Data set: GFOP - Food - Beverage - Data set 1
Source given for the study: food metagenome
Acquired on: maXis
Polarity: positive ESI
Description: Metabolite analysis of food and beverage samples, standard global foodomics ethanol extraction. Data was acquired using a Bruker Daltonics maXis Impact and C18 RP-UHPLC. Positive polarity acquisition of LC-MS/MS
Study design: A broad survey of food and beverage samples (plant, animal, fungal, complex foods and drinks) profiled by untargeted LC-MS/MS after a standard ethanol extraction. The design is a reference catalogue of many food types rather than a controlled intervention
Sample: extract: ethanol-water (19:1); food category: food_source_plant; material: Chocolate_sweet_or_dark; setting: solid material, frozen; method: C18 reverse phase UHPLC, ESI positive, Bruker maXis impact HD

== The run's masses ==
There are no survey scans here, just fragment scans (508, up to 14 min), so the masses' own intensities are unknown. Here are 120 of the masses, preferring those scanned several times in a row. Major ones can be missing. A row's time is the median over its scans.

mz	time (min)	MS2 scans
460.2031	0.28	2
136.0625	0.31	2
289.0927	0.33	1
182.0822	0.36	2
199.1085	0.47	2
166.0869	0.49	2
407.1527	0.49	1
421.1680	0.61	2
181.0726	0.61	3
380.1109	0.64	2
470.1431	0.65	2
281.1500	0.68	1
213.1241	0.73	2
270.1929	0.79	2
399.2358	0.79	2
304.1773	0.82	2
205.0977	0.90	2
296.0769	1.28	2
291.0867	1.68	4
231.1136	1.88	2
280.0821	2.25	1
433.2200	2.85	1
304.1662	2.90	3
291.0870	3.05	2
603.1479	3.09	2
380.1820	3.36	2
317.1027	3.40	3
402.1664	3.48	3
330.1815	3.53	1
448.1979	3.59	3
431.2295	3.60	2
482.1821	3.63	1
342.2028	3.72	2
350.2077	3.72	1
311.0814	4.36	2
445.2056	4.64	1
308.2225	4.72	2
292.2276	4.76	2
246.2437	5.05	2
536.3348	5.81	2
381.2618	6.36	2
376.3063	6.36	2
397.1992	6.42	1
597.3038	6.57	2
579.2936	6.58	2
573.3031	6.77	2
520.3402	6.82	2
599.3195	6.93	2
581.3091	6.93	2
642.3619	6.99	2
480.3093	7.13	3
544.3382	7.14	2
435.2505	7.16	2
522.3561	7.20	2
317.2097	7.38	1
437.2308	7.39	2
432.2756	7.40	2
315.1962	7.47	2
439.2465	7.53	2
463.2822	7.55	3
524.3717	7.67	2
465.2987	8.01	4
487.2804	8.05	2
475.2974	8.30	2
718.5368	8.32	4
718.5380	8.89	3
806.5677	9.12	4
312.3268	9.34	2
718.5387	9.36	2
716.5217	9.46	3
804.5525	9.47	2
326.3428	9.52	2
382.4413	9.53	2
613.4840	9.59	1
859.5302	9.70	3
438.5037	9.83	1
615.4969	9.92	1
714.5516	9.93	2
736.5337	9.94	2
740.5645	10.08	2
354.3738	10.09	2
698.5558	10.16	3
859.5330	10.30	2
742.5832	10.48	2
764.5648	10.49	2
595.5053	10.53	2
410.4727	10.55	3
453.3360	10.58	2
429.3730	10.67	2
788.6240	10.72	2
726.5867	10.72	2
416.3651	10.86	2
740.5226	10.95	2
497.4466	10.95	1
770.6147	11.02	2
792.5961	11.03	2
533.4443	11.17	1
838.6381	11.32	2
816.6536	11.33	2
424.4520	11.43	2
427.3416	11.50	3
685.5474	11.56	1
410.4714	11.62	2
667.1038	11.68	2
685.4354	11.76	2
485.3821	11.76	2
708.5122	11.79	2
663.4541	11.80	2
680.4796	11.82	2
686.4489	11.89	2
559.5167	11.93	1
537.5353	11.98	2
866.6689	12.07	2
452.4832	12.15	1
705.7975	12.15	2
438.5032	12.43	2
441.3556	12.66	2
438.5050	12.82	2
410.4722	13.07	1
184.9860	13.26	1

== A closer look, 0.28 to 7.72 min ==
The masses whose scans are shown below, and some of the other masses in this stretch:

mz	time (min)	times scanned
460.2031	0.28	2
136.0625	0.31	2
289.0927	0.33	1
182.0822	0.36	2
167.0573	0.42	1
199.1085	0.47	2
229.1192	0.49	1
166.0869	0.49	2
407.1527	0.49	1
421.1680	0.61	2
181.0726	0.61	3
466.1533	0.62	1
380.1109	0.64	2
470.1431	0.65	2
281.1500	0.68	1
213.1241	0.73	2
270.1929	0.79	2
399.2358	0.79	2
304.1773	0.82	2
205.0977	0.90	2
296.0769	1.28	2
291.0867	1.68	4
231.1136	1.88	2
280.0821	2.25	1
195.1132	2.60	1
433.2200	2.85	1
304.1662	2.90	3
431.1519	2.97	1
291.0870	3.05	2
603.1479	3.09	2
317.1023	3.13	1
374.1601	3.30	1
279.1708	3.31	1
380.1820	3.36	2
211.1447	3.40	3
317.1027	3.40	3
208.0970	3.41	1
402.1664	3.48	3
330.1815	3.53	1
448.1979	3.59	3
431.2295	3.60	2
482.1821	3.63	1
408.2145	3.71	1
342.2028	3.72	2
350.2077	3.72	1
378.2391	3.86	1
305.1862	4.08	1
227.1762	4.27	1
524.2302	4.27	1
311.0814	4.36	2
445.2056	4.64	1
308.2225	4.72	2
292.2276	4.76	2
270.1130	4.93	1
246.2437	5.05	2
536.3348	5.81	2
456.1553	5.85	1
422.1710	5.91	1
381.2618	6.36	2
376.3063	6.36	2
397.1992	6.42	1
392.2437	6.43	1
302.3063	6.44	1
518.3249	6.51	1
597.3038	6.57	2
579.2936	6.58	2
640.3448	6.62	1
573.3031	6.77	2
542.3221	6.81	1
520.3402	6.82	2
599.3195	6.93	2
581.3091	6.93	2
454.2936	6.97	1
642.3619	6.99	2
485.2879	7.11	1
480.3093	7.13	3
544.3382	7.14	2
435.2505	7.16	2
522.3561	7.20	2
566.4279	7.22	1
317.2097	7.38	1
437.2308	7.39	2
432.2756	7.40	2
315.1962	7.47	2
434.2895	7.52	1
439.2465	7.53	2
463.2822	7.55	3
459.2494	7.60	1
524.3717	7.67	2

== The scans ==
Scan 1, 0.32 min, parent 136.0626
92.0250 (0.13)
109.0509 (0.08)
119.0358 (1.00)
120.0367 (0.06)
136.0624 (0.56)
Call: Adenine, C5H5N5, [M+H]+, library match (level 2). SMILES c1nc(N)c2nc[nH]c2n1. Class: Imidazopyrimidines.
Assigned peaks: 92.0250 C4H2N3+; 109.0509 C4H5N4+; 119.0358 C5H3N4+; 136.0624 C5H6N5+ (precursor)

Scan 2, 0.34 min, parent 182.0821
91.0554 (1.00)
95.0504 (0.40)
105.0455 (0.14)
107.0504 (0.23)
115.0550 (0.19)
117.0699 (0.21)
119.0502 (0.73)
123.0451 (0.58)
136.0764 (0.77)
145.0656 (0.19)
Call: Tyrosine, C9H11NO3, [M+H]+, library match (level 2). SMILES NC(Cc1ccc(O)cc1)C(=O)O.
Assigned peaks: 91.0554 C7H7+ benzyl/tropylium; 95.0504 C6H7O+ (piece *c1ccc(O)cc1); 107.0504 C7H7O+ hydroxybenzyl; 119.0502 C8H7O+; 123.0451 C7H7O2+; 136.0764 C8H10NO+ tyrosine immonium

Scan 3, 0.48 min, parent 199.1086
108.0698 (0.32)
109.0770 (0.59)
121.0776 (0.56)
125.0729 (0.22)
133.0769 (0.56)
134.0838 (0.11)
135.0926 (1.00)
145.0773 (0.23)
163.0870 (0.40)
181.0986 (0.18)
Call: C9H15N2O3+; most likely C9H14N2O3 as [M+H]+. No structure assigned.
Possible structures for C9H14N2O3 [M+H]+ (probability): 2-Methyl-3-(2',3',4'-trihydroxybutyl)pyrazine, Cc1nccnc1CC(O)C(O)CO, p=0.36; 4-(6-methylpyrazin-2-yl)butane-1,2,3-triol, Cc1cncc(CC(O)C(O)CO)n1, p=0.17; not listed, p=0.47
Assigned peaks: 109.0770 C6H9N2+; 133.0769 C8H9N2+; 134.0838 C8H10N2+•; 135.0926 C8H11N2+; 145.0773 C9H9N2+; 163.0870 C9H11N2O+; 181.0986 C9H13N2O2+

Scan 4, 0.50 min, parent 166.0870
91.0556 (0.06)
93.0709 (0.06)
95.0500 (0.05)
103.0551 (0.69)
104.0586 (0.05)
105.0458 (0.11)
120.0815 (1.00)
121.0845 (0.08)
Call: C9H11NO2, seen as [M+H]+. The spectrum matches Phenylalanine, NC(Cc1ccccc1)C(=O)O (MSI level 2).
Assigned peaks: 91.0556 C7H7+ benzyl/tropylium; 93.0709 C7H9+ (piece *Cc1ccccc1); 95.0500 C6H7O+; 103.0551 C8H7+; 120.0815 C8H10N+ phenylalanine immonium

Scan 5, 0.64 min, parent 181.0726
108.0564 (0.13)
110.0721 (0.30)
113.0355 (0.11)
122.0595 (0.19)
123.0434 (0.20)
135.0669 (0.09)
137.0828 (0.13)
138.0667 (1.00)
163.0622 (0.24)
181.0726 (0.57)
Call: C7H8N4O2, seen as [M+H]+. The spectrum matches Theobromine, Cn1cnc2c1c(=O)[nH]c(=O)n2C (MSI level 2).
Assigned peaks: 108.0564 C5H6N3+; 110.0721 C5H8N3+; 113.0355 C4H5N2O2+; 122.0595 C5H6N4+•; 123.0434 C5H5N3O+•; 135.0669 C6H7N4+; 137.0828 C6H9N4+; 138.0667 C6H8N3O+; 163.0622 C7H7N4O+; 181.0726 C7H9N4O2+ (precursor)

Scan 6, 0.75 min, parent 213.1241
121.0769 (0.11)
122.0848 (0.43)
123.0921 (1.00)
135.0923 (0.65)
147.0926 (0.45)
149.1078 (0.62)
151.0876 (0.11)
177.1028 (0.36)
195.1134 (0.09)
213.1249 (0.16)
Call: Composition C10H17N2O3+; not identified further. Likely class: Diazines.
Assigned peaks: 121.0769 C7H9N2+; 122.0848 C7H10N2+•; 123.0921 C7H11N2+; 135.0923 C8H11N2+; 147.0926 C9H11N2+; 149.1078 C9H13N2+; 151.0876 C8H11N2O+; 177.1028 C10H13N2O+; 195.1134 C10H15N2O2+; 213.1249 C10H17N2O3+ (precursor)

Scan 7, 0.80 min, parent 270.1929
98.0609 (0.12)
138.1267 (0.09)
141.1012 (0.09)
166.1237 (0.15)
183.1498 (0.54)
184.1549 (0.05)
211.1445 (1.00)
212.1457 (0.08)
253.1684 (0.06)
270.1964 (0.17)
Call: C12H24N5O2+; most likely C12H23N5O2 as [M+H]+. No structure assigned. Likely class: Carboxylic acids and derivatives.
Possible structures for C12H23N5O2 [M+H]+ (probability): cyclo(L-Leu-Arg), CC(C)CC1NC(=O)C(CCCNC(=N)N)NC1=O, p=0.44; CCC(C)C1NC(=O)C(CCCNC(=N)N)NC1=O (in silico), p=0.07; not listed, p=0.49
Assigned peaks: 98.0609 C5H8NO+; 166.1237 C10H16NO+; 183.1498 C10H19N2O+; 211.1445 C11H19N2O2+; 270.1964 C12H24N5O2+ (precursor)

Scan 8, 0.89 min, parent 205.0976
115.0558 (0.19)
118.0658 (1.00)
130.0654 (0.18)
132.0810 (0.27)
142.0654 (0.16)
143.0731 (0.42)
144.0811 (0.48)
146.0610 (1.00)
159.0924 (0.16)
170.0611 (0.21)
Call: C11H12N2O2, seen as [M+H]+. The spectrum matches Tryptophan, NC(Cc1c[nH]c2ccccc12)C(=O)O (MSI level 2). A positional isomer or stereoisomer could give the same spectrum. Belongs to Organoheterocyclic compounds > Indoles and derivatives.
Assigned peaks: 118.0658 C8H8N+ (piece *c1c[nH]c2ccccc12); 130.0654 C9H8N+ indolylmethyl (quinolinium); 132.0810 C9H10N+ (piece *Cc1c[nH]c2ccccc12); 142.0654 C10H8N+; 143.0731 C10H9N+•; 144.0811 C10H10N+; 146.0610 C9H8NO+; 159.0924 C10H11N2+ tryptophan immonium; 170.0611 C11H8NO+

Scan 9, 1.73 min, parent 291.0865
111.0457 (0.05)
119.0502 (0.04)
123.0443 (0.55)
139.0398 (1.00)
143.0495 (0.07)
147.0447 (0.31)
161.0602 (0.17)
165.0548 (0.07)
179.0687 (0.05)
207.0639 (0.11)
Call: epicatechin, C15H14O6, [M+H]+, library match (level 2). SMILES Oc1cc(O)c2c(c1)OC(c1ccc(O)c(O)c1)C(O)C2 Could also be 3`,4,4`,5,7-Pentahydroxyflavan (Oc1cc(O)c2c(c1)OC(c1ccc(O)c(O)c1)CC2O). Compound class: Phenylpropanoids and polyketides > Flavonoids.
Assigned peaks: 119.0502 C8H7O+; 123.0443 C7H7O2+; 139.0398 C7H7O3+; 143.0495 C10H7O+; 147.0447 C9H7O2+; 161.0602 C10H9O2+; 165.0548 C9H9O3+

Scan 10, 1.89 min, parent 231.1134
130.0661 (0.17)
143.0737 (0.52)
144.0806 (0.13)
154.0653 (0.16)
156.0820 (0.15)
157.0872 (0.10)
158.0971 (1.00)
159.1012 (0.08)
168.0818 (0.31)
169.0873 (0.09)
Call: Neutral formula C13H14N2O2 ([M+H]+); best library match Tetrahydroharman-3-carboxylic acid, SMILES c12ccccc1c1c([nH]2)C(C)NC(C(=O)O)C1. Regioisomers cannot be ruled out by MS2.
Assigned peaks: 130.0661 C9H8N+ indolylmethyl (quinolinium); 143.0737 C10H9N+•; 144.0806 C10H10N+; 154.0653 C11H8N+; 156.0820 C11H10N+; 158.0971 C11H12N+; 168.0818 C12H10N+

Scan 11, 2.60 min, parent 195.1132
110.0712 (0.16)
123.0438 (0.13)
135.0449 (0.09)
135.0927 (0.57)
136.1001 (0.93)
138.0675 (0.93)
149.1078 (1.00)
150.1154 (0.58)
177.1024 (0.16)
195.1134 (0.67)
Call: C10H15N2O2+; most likely C10H14N2O2 as [M+H]+. No structure assigned. Likely class: Diazines.
Assigned peaks: 123.0438 C7H7O2+; 135.0449 C8H7O2+; 135.0927 C8H11N2+; 136.1001 C8H12N2+•; 138.0675 C8H10O2+•; 149.1078 C9H13N2+; 150.1154 C9H14N2+•; 177.1024 C10H13N2O+; 195.1134 C10H15N2O2+ (precursor)

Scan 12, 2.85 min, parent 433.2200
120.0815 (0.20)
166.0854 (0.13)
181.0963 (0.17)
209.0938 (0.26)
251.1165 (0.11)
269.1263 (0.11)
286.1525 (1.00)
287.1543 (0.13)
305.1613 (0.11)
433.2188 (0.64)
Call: C20H29N6O5+; most likely C20H28N6O5 as [M+H]+. No structure assigned. Likely class: Polypeptides.
Possible structures (probability): N=C(N)NCCCC(NC(=O)C1CCC(=O)N1)C(=O)NC(Cc1ccccc1)C(=O)O as [M+H]+ (in silico), p=0.14; Glu-Arg-Phe, NC(N)=NCCCC(NC(=O)C(N)CCC(=O)O)C(=O)NC(Cc1ccccc1)C(=O)O as [M+H-H2O]+, p=0.04; not listed, p=0.82
Assigned peaks: 120.0815 C8H10N+; 166.0854 C7H10N4O+•; 209.0938 C10H13N2O3+; 269.1263 C11H17N4O4+; 286.1525 C11H20N5O4+; 305.1613 C15H21N4O3+; 433.2188 C20H29N6O5+ (precursor)

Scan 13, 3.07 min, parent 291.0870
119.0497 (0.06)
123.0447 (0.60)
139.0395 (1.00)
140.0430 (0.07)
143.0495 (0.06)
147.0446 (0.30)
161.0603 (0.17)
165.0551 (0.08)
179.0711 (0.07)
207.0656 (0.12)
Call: [M+H]+ of epicatechin (C15H14O6); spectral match. Oc1cc(O)c2c(c1)OC(c1ccc(O)c(O)c1)C(O)C2 Could also be 3`,4,4`,5,7-Pentahydroxyflavan (Oc1cc(O)c2c(c1)OC(c1ccc(O)c(O)c1)CC2O).
Assigned peaks: 119.0497 C8H7O+; 123.0447 C7H7O2+; 139.0395 C7H7O3+; 143.0495 C10H7O+; 147.0446 C9H7O2+; 161.0603 C10H9O2+; 165.0551 C9H9O3+; 179.0711 C10H11O3+; 207.0656 C11H11O4+

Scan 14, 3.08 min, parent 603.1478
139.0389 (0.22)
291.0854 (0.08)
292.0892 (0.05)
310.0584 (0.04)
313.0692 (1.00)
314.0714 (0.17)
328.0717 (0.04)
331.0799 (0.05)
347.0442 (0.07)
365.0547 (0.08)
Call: Appears at about the same time as scan 13, and the two masses fit one molecule, C15H14O6, as [M+H]+ there and [2M+Na]+ here. That would make the ion C30H28NaO12+.
Assigned peaks: 139.0389 C7H7O3+; 291.0854 C13H16NaO6+; 313.0692 C15H14NaO6+; 331.0799 C15H16NaO7+

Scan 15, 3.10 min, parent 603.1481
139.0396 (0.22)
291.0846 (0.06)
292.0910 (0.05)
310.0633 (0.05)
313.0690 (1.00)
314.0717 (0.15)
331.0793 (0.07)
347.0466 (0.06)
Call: Appears at about the same time as scan 13, and together they fit one molecule, C15H14O6, as [M+H]+ there and [2M+Na]+ here. The ion is then C30H28NaO12+.
Assigned peaks: 139.0396 C7H7O3+; 291.0846 C13H16NaO6+; 313.0690 C15H14NaO6+; 331.0793 C15H16NaO7+

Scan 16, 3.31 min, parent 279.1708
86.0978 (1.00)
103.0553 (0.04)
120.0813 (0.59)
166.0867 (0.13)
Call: [M+H]+, C15H22N2O3, CC(C)CC(N)C(=O)NC(Cc1ccccc1)C(=O)O, H-Leu-Phe-OH [level 2] No standard was run, so an isomer is possible.
Assigned peaks: 86.0978 C5H12N+; 120.0813 C8H10N+; 166.0867 C9H12NO2+

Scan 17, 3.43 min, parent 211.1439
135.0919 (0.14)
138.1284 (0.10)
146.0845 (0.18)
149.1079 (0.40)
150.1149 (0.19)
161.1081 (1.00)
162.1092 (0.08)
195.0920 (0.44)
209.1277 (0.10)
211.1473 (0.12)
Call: C11H19N2O2+; most likely C11H18N2O2 as [M+H]+. No structure assigned.
Assigned peaks: 135.0919 C8H11N2+; 138.1284 C9H16N+; 146.0845 C9H10N2+•; 149.1079 C9H13N2+; 150.1149 C9H14N2+•; 161.1081 C10H13N2+; 211.1473 C11H19N2O2+ (precursor)

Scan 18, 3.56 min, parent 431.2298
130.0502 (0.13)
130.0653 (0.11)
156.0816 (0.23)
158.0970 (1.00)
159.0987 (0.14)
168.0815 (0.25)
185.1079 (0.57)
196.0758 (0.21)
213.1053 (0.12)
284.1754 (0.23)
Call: C22H31N4O5+; most likely C22H30N4O5 as [M+H]+. No structure assigned.
Possible structures for C22H30N4O5 [M+H]+ (probability): CC1NC(C(=O)NC(C(=O)NC(C(=O)O)C(C)O)C(C)C)Cc2c1[nH]c1ccccc21 (in silico), p=0.22; not listed, p=0.78
Assigned peaks: 130.0502 C5H8NO3+; 130.0653 C9H8N+; 156.0816 C11H10N+; 158.0970 C11H12N+; 168.0815 C12H10N+; 185.1079 C12H13N2+; 196.0758 C13H10NO+; 284.1754 C14H24N2O4+•

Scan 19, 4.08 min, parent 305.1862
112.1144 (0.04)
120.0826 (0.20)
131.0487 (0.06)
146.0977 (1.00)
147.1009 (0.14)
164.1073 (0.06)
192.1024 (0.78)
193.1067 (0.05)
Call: C17H25N2O3+; most likely C17H24N2O3 as [M+H]+. No structure assigned. Likely class: Carboxylic acids and derivatives.
Assigned peaks: 146.0977 C10H12N+; 164.1073 C10H14NO+; 192.1024 C11H14NO2+

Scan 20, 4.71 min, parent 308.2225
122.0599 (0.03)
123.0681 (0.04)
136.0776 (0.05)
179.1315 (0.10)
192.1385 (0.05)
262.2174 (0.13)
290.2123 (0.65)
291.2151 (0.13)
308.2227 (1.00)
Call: C18H30NO3+; most likely C18H29NO3 as [M+H]+. No structure assigned. Likely class: Pyridines and derivatives.
Assigned peaks: 122.0599 C7H8NO+; 179.1315 C11H17NO+•; 192.1385 C12H18NO+; 262.2174 C17H28NO+; 290.2123 C18H28NO2+; 308.2227 C18H30NO3+ (precursor)

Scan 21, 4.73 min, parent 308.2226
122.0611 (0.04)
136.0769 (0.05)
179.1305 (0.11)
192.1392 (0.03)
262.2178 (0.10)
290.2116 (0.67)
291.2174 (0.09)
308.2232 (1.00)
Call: C18H30NO3+; most likely C18H29NO3 as [M+H]+. No structure assigned.
Possible structures for C18H29NO3 [M+H]+ (probability): 1-hydroxy-12-(5-hydroxy-6-methylpyridin-2-yl)dodecan-6-one, Cc1nc(CCCCCCC(=O)CCCCCO)ccc1O, p=0.06; 12-(4-hydroxyanilino)dodecanoic acid, O=C(O)CCCCCCCCCCCNc1ccc(O)cc1, p=0.04; O=C(O)CC1(CN2CC3(CCCCC3)CC2=O)CCCCC1, p=0.03; not listed, p=0.87
Assigned peaks: 122.0611 C7H8NO+; 136.0769 C8H10NO+; 179.1305 C11H17NO+•; 192.1392 C12H18NO+; 262.2178 C17H28NO+; 290.2116 C18H28NO2+; 308.2232 C18H30NO3+ (precursor)

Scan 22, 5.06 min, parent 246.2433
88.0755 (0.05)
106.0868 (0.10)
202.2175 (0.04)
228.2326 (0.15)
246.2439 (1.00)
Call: Composition C14H32NO2+; not identified further.
Possible structures (probability): 2-[decyl(2-hydroxyethyl)amino]ethanol, CCCCCCCCCCN(CCO)CCO as [M+H]+, p=0.16; Myristic acid, CCCCCCCCCCCCCC(=O)O as [M+NH4]+, p=0.06; not listed, p=0.78
Assigned peaks: 88.0755 C4H10NO+; 106.0868 C4H12NO2+; 202.2175 C12H28NO+; 228.2326 C14H30NO+; 246.2439 C14H32NO2+ (precursor)

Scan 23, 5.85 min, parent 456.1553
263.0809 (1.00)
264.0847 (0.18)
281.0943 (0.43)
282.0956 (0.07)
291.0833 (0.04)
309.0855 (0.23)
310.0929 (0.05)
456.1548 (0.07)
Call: Formula: undetermined. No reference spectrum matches.

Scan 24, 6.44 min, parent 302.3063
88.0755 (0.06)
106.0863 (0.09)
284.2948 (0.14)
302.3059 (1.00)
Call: Composition C18H40NO2+; not identified further.
Assigned peaks: 284.2948 C18H38NO+; 302.3059 C18H40NO2+ (precursor)

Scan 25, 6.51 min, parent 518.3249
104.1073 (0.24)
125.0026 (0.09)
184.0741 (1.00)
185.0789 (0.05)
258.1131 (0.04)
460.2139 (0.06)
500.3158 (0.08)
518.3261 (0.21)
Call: Fragments are those of a lysophosphatidylcholine. Mass fits LPC 18:3, C26H48NO7P, as [M+H]+.
Assigned peaks: 104.1073 C5H14NO+; 184.0741 C5H15NO4P+; 258.1131 C15H16NO3+; 500.3158 C26H47NO6P+; 518.3261 C26H49NO7P+ (precursor)

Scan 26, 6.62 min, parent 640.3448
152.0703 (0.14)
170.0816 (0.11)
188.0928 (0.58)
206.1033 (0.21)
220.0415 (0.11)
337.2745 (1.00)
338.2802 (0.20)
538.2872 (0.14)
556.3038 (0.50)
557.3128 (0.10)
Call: C29H55NO12P+; most likely C29H54NO12P as [M+H]+. No structure assigned. Likely class: Glycerophospholipids.
Possible structures for C29H54NO12P [M+H]+ (probability): CCCCCC=CCC=CCCCCCCCC(=O)OCC(O)COP(=O)(O)OCCNCC1(O)OCC(O)C(O)C1O, p=0.44; CCCCCC=CCC=CCCCCCCCC(=O)OC(CO)COP(=O)(O)OCCNCC1(O)OCC(O)C(O)C1O, p=0.27; Hexosyl LPE 18:2, CCCCCC=CCC=CCCCCCCCC(=O)OC(CO)COP(=O)(O)OCCNC1OC(CO)C(O)C(O)C1O, p=0.06; not listed, p=0.23
Assigned peaks: 152.0703 C8H10NO2+; 170.0816 C8H12NO3+; 188.0928 C8H14NO4+; 206.1033 C8H16NO5+; 337.2745 C21H37O3+; 557.3128 C25H50O11P+

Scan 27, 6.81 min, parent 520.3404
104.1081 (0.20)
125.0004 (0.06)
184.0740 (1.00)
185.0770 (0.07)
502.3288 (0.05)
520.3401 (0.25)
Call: Lipid: LPC 18:2 (C26H50NO7P, [M+H]+).
Assigned peaks: 104.1081 C5H14NO+; 125.0004 C2H6O4P+; 184.0740 C5H15NO4P+; 520.3401 C26H51NO7P+ (precursor)

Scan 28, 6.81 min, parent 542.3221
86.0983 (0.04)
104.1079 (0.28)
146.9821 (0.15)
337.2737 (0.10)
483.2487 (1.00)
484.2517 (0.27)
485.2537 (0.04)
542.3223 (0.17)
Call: Comes out with scan 27, and together they fit one molecule, C26H50NO7P, as [M+H]+ there and [M+Na]+ here. The ion is then C26H50NNaO7P+.
Assigned peaks: 104.1079 C5H14NO+; 146.9821 C2H5NaO4P+; 483.2487 C23H41NaO7P+

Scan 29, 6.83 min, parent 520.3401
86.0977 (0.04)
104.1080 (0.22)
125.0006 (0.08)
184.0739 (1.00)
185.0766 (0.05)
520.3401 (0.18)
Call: Fragments are those of a lysophosphatidylcholine. Mass fits LPC 18:2, C26H50NO7P, as [M+H]+.
Assigned peaks: 86.0977 C5H12N+; 104.1080 C5H14NO+; 125.0006 C2H6O4P+; 184.0739 C5H15NO4P+; 520.3401 C26H51NO7P+ (precursor)

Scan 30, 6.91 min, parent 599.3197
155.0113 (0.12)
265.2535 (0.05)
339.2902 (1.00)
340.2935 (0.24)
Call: C27H52O12P+; most likely C27H51O12P as [M+H]+. No structure assigned. Likely class: Glycerophospholipids.
Assigned peaks: 155.0113 C3H8O5P+; 265.2535 C18H33O+; 339.2902 C21H39O3+

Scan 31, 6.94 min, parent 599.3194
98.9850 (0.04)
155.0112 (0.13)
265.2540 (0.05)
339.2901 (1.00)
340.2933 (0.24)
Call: C27H52O12P+; most likely C27H51O12P as [M+H]+. No structure assigned. Likely class: Glycerophospholipids.
Assigned peaks: 98.9850 H4O4P+; 155.0112 C3H8O5P+; 265.2540 C18H33O+; 339.2901 C21H39O3+

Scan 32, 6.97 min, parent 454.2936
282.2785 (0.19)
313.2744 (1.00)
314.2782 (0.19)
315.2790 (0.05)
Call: Lipid: LPE 16:0 (C21H44NO7P, [M+H]+).
Assigned peaks: 313.2744 C19H37O3+

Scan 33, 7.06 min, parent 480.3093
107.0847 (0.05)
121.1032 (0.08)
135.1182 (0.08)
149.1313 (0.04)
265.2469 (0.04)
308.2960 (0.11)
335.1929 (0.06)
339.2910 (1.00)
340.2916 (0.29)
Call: LPE 18:1, C23H46NO7P, [M+H]+; lysophosphatidylethanolamine by its class-specific fragments.
Assigned peaks: 135.1182 C10H15+; 308.2960 C20H38NO+; 339.2910 C21H39O3+

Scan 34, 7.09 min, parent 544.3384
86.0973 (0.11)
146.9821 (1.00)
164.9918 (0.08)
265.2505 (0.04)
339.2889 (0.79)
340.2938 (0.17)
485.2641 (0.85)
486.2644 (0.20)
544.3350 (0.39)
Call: C26H52NNaO7P+; most likely C26H52NO7P as [M+Na]+. No structure assigned. Likely class: Glycerophospholipids.
Assigned peaks: 86.0973 C5H12N+; 146.9821 C2H5NaO4P+; 265.2505 C16H34NaO+; 339.2889 C19H40NaO3+; 485.2641 C23H43NaO7P+; 544.3350 C26H52NNaO7P+ (precursor)

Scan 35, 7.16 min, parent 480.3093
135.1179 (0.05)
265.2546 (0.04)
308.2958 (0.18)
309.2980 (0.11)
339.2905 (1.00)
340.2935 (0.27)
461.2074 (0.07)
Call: [M+H]+ of LPE 18:1, C23H46NO7P (rule-based lipid annotation).
Assigned peaks: 135.1179 C10H15+; 265.2546 C18H33O+; 308.2958 C20H38NO+; 339.2905 C21H39O3+

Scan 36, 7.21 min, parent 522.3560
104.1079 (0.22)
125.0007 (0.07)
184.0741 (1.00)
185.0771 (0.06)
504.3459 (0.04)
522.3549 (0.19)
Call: Elutes with scan 34, and together they fit one molecule, C26H52NO7P, as [M+Na]+ there and [M+H]+ here. [M+H]+ of LPC 18:1, C26H52NO7P (rule-based lipid annotation).
Assigned peaks: 104.1079 C5H14NO+; 125.0007 C2H6O4P+; 184.0741 C5H15NO4P+; 504.3459 C26H51NO6P+; 522.3549 C26H53NO7P+ (precursor)

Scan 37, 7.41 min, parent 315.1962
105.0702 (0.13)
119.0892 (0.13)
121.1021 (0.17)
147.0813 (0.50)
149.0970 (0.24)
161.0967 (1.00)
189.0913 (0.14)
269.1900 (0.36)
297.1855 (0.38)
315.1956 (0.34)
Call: Composition C20H27O3+; not identified further.
Assigned peaks: 105.0702 C8H9+; 121.1021 C9H13+; 147.0813 C10H11O+; 149.0970 C10H13O+; 161.0967 C11H13O+; 189.0913 C12H13O2+; 269.1900 C19H25O+; 297.1855 C20H25O2+; 315.1956 C20H27O3+ (precursor)

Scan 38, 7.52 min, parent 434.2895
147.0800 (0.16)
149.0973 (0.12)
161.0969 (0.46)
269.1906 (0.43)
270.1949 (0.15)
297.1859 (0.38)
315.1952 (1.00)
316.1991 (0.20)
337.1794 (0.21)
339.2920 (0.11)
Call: Best ion formula, uncertain: C25H40NO5+. Another ion of the same compound would help confirm this.

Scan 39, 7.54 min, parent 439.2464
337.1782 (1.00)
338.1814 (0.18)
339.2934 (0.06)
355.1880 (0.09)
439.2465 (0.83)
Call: C25H36NaO5+; most likely C25H36O5 as [M+Na]+. No structure assigned.
Assigned peaks: 337.1782 C20H26NaO3+; 355.1880 C20H28NaO4+; 439.2465 C25H36NaO5+ (precursor)

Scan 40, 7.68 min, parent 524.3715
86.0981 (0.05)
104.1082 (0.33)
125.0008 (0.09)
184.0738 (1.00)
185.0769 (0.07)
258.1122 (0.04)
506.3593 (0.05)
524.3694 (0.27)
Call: Fragments are those of a lysophosphatidylcholine. Mass fits LPC 18:0, C26H54NO7P, as [M+H]+.
Assigned peaks: 104.1082 C5H14NO+; 125.0008 C2H6O4P+; 184.0738 C5H15NO4P+; 258.1122 C8H21NO6P+; 524.3694 C26H55NO7P+ (precursor)

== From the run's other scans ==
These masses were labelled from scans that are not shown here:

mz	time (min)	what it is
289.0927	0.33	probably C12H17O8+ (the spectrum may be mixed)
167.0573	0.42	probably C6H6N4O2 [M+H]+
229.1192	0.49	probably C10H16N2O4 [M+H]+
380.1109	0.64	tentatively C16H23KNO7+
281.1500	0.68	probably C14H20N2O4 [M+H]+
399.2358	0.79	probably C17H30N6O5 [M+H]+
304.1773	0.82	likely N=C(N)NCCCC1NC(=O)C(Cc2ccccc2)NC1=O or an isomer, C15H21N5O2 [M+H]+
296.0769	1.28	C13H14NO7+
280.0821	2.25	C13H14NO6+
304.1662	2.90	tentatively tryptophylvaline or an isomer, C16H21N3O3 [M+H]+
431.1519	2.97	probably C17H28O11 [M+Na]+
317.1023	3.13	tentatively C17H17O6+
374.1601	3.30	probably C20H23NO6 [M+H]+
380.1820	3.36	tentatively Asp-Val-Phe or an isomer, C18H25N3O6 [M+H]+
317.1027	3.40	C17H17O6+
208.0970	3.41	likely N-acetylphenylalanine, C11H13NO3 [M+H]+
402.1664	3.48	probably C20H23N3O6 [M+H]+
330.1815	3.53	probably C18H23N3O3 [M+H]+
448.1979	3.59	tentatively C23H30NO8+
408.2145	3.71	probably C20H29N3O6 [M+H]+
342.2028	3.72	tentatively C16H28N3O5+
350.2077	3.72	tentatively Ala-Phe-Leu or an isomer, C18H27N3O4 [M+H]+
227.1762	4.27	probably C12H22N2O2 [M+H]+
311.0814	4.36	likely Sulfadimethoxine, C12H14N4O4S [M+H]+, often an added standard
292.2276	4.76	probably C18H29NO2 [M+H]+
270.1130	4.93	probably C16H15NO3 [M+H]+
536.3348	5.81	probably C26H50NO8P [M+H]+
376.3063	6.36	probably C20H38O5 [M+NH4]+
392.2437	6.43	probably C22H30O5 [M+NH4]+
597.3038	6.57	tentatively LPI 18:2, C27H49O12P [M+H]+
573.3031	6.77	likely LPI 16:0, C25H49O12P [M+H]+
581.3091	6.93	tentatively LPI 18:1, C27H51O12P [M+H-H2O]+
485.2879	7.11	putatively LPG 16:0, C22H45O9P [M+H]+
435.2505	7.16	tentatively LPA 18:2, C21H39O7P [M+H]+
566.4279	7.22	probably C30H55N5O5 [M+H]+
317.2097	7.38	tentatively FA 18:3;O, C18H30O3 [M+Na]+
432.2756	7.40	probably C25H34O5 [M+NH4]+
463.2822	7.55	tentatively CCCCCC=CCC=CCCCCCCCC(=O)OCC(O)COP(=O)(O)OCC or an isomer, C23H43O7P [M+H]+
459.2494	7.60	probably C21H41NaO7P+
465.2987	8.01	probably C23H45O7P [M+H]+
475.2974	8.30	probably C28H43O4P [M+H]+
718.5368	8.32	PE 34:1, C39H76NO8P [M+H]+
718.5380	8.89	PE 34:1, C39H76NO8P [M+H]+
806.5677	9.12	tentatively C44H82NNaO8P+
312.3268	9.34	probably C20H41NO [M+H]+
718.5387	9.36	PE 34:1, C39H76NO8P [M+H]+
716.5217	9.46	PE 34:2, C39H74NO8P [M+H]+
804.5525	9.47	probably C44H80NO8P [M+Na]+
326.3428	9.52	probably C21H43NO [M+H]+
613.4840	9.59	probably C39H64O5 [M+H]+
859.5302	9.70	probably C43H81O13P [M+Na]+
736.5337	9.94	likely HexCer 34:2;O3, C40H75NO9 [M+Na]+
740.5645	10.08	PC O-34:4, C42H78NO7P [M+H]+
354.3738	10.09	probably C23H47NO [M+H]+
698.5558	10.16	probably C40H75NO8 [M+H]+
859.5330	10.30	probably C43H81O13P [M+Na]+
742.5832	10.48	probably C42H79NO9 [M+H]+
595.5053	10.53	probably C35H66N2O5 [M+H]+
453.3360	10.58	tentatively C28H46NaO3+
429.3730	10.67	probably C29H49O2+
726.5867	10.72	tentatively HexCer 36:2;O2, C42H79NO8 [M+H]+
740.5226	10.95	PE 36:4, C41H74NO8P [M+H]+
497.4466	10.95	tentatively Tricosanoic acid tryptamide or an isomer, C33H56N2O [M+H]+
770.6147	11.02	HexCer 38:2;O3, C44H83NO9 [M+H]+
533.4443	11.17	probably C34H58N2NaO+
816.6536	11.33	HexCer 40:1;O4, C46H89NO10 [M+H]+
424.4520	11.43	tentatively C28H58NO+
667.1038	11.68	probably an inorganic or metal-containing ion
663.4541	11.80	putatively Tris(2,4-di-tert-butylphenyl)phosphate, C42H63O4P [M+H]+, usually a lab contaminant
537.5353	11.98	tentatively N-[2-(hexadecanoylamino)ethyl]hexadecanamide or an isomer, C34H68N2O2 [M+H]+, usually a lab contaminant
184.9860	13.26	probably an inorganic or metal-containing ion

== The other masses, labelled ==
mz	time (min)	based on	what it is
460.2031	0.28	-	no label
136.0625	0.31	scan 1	putatively Adenine, C5H5N5 [M+H]+
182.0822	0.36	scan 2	putatively Tyrosine, C9H11NO3 [M+H]+
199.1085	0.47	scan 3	probably C9H14N2O3 [M+H]+
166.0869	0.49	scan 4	putatively Phenylalanine, C9H11NO2 [M+H]+
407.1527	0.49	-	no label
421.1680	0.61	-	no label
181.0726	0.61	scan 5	putatively Theobromine, C7H8N4O2 [M+H]+
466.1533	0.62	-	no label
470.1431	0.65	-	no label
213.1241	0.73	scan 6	C10H17N2O3+
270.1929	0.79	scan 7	probably C12H23N5O2 [M+H]+
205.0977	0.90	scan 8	putatively Tryptophan, C11H12N2O2 [M+H]+
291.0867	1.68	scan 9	putatively epicatechin or an isomer, C15H14O6 [M+H]+
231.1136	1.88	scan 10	putatively Tetrahydroharman-3-carboxylic acid, C13H14N2O2 [M+H]+
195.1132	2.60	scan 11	probably C10H14N2O2 [M+H]+
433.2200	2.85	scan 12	probably C20H28N6O5 [M+H]+
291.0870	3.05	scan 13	putatively epicatechin or an isomer, C15H14O6 [M+H]+
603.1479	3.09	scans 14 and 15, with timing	probably [2M+Na]+ of the molecule that gives 291.0870 (putatively epicatechin or an isomer)
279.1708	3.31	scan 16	putatively H-Leu-Phe-OH or an isomer, C15H22N2O3 [M+H]+
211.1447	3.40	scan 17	probably C11H18N2O2 [M+H]+
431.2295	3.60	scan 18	probably C22H30N4O5 [M+H]+
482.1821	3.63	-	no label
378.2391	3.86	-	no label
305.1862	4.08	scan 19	probably C17H24N2O3 [M+H]+
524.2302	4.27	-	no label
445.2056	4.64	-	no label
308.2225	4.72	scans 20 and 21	probably C18H29NO3 [M+H]+
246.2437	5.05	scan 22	C14H32NO2+
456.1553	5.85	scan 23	no label
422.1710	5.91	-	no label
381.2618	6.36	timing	probably [M+Na]+ of the molecule that gives 376.3063 (C20H38O5)
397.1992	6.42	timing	probably [M+Na]+ of the molecule that gives 392.2437 (C22H30O5)
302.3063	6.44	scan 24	C18H40NO2+
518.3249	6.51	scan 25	LPC 18:3, C26H48NO7P [M+H]+
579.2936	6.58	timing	probably [M+H-H2O]+ of the molecule that gives 597.3038 (tentatively LPI 18:2)
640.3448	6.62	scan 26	probably C29H54NO12P [M+H]+
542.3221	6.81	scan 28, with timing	probably [M+Na]+ of the molecule that gives 520.3402 (LPC 18:2)
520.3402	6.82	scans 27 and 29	LPC 18:2, C26H50NO7P [M+H]+
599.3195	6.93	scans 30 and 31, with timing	probably [M+H]+ of the molecule that gives 581.3091 (tentatively LPI 18:1)
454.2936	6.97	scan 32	LPE 16:0, C21H44NO7P [M+H]+
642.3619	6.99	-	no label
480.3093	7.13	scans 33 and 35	LPE 18:1, C23H46NO7P [M+H]+
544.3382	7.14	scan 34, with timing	probably [M+Na]+ of the molecule that gives 522.3561 (LPC 18:1)
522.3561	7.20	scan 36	LPC 18:1, C26H52NO7P [M+H]+
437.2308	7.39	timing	probably [M+Na]+ of the molecule that gives 432.2756 (C25H34O5)
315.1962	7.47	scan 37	C20H27O3+
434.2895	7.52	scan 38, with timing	probably [M+NH4]+ of the molecule that gives 439.2465 (C25H36O5)
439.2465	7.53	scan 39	probably C25H36O5 [M+Na]+
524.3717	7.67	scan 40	LPC 18:0, C26H54NO7P [M+H]+
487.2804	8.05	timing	probably [M+Na]+ of the molecule that gives 465.2987 (C23H45O7P)
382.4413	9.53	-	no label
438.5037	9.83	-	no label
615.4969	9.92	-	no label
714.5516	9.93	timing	probably [M+H]+ of the molecule that gives 736.5337 (likely HexCer 34:2;O3)
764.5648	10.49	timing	probably [M+Na]+ of the molecule that gives 742.5832 (C42H79NO9)
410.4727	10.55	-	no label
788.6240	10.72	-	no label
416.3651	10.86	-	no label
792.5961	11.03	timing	probably [M+Na]+ of the molecule that gives 770.6147 (HexCer 38:2;O3)
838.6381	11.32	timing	probably [M+Na]+ of the molecule that gives 816.6536 (HexCer 40:1;O4)
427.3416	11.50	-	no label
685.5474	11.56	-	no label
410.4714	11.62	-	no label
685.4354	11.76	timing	probably [M+Na]+ of the molecule that gives 663.4541 (putatively Tris(2,4-di-tert-butylphenyl)phosphate), usually a lab contaminant
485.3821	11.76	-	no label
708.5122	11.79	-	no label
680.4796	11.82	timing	probably [M+NH4]+ of the molecule that gives 663.4541 (putatively Tris(2,4-di-tert-butylphenyl)phosphate), usually a lab contaminant
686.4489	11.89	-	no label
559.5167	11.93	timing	probably [M+Na]+ of the molecule that gives 537.5353 (tentatively N-[2-(hexadecanoylamino)ethyl]hexadecanamide or an isomer), usually a lab contaminant
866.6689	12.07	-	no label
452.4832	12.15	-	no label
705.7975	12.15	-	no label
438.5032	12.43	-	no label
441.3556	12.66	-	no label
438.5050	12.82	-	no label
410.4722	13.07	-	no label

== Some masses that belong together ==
- At 3.05 min, 2 masses probably come from one molecule, putatively epicatechin or an isomer (C15H14O6): 291.0870 [M+H]+ and 603.1479 [2M+Na]+.
- At 6.36 min, 2 masses probably come from one molecule, C20H38O5: 376.3063 [M+NH4]+ and 381.2618 [M+Na]+.
- At 6.43 min, 2 masses probably come from one molecule, C22H30O5: 392.2437 [M+NH4]+ and 397.1992 [M+Na]+.
- At 6.57 min, 2 masses probably come from one molecule, tentatively LPI 18:2 (C27H49O12P): 597.3038 [M+H]+ and 579.2936 [M+H-H2O]+.
- At 6.82 min, 2 masses probably come from one molecule, LPC 18:2 (C26H50NO7P): 520.3402 [M+H]+ and 542.3221 [M+Na]+.
- At 6.93 min, 2 masses probably come from one molecule, tentatively LPI 18:1 (C27H51O12P): 581.3091 [M+H-H2O]+ and 599.3195 [M+H]+.
- At 7.20 min, 2 masses probably come from one molecule, LPC 18:1 (C26H52NO7P): 522.3561 [M+H]+ and 544.3382 [M+Na]+.
- At 7.40 min, 2 masses probably come from one molecule, C25H34O5: 432.2756 [M+NH4]+ and 437.2308 [M+Na]+.
- At 7.53 min, 2 masses probably come from one molecule, C25H36O5: 439.2465 [M+Na]+ and 434.2895 [M+NH4]+.
- At 8.01 min, 2 masses probably come from one molecule, C23H45O7P: 465.2987 [M+H]+ and 487.2804 [M+Na]+.
- At 9.94 min, 2 masses probably come from one molecule, likely HexCer 34:2;O3 (C40H75NO9): 736.5337 [M+Na]+ and 714.5516 [M+H]+.
- At 10.48 min, 2 masses probably come from one molecule, C42H79NO9: 742.5832 [M+H]+ and 764.5648 [M+Na]+.
- At 11.02 min, 2 masses probably come from one molecule, HexCer 38:2;O3 (C44H83NO9): 770.6147 [M+H]+ and 792.5961 [M+Na]+.
- At 11.33 min, 2 masses probably come from one molecule, HexCer 40:1;O4 (C46H89NO10): 816.6536 [M+H]+ and 838.6381 [M+Na]+.
- At 11.80 min, 3 masses probably come from one molecule, putatively Tris(2,4-di-tert-butylphenyl)phosphate (C42H63O4P), usually a lab contaminant: 663.4541 [M+H]+, 685.4354 [M+Na]+ and 680.4796 [M+NH4]+.
- At 11.98 min, 2 masses probably come from one molecule, tentatively N-[2-(hexadecanoylamino)ethyl]hexadecanamide or an isomer (C34H68N2O2), usually a lab contaminant: 537.5353 [M+H]+ and 559.5167 [M+Na]+.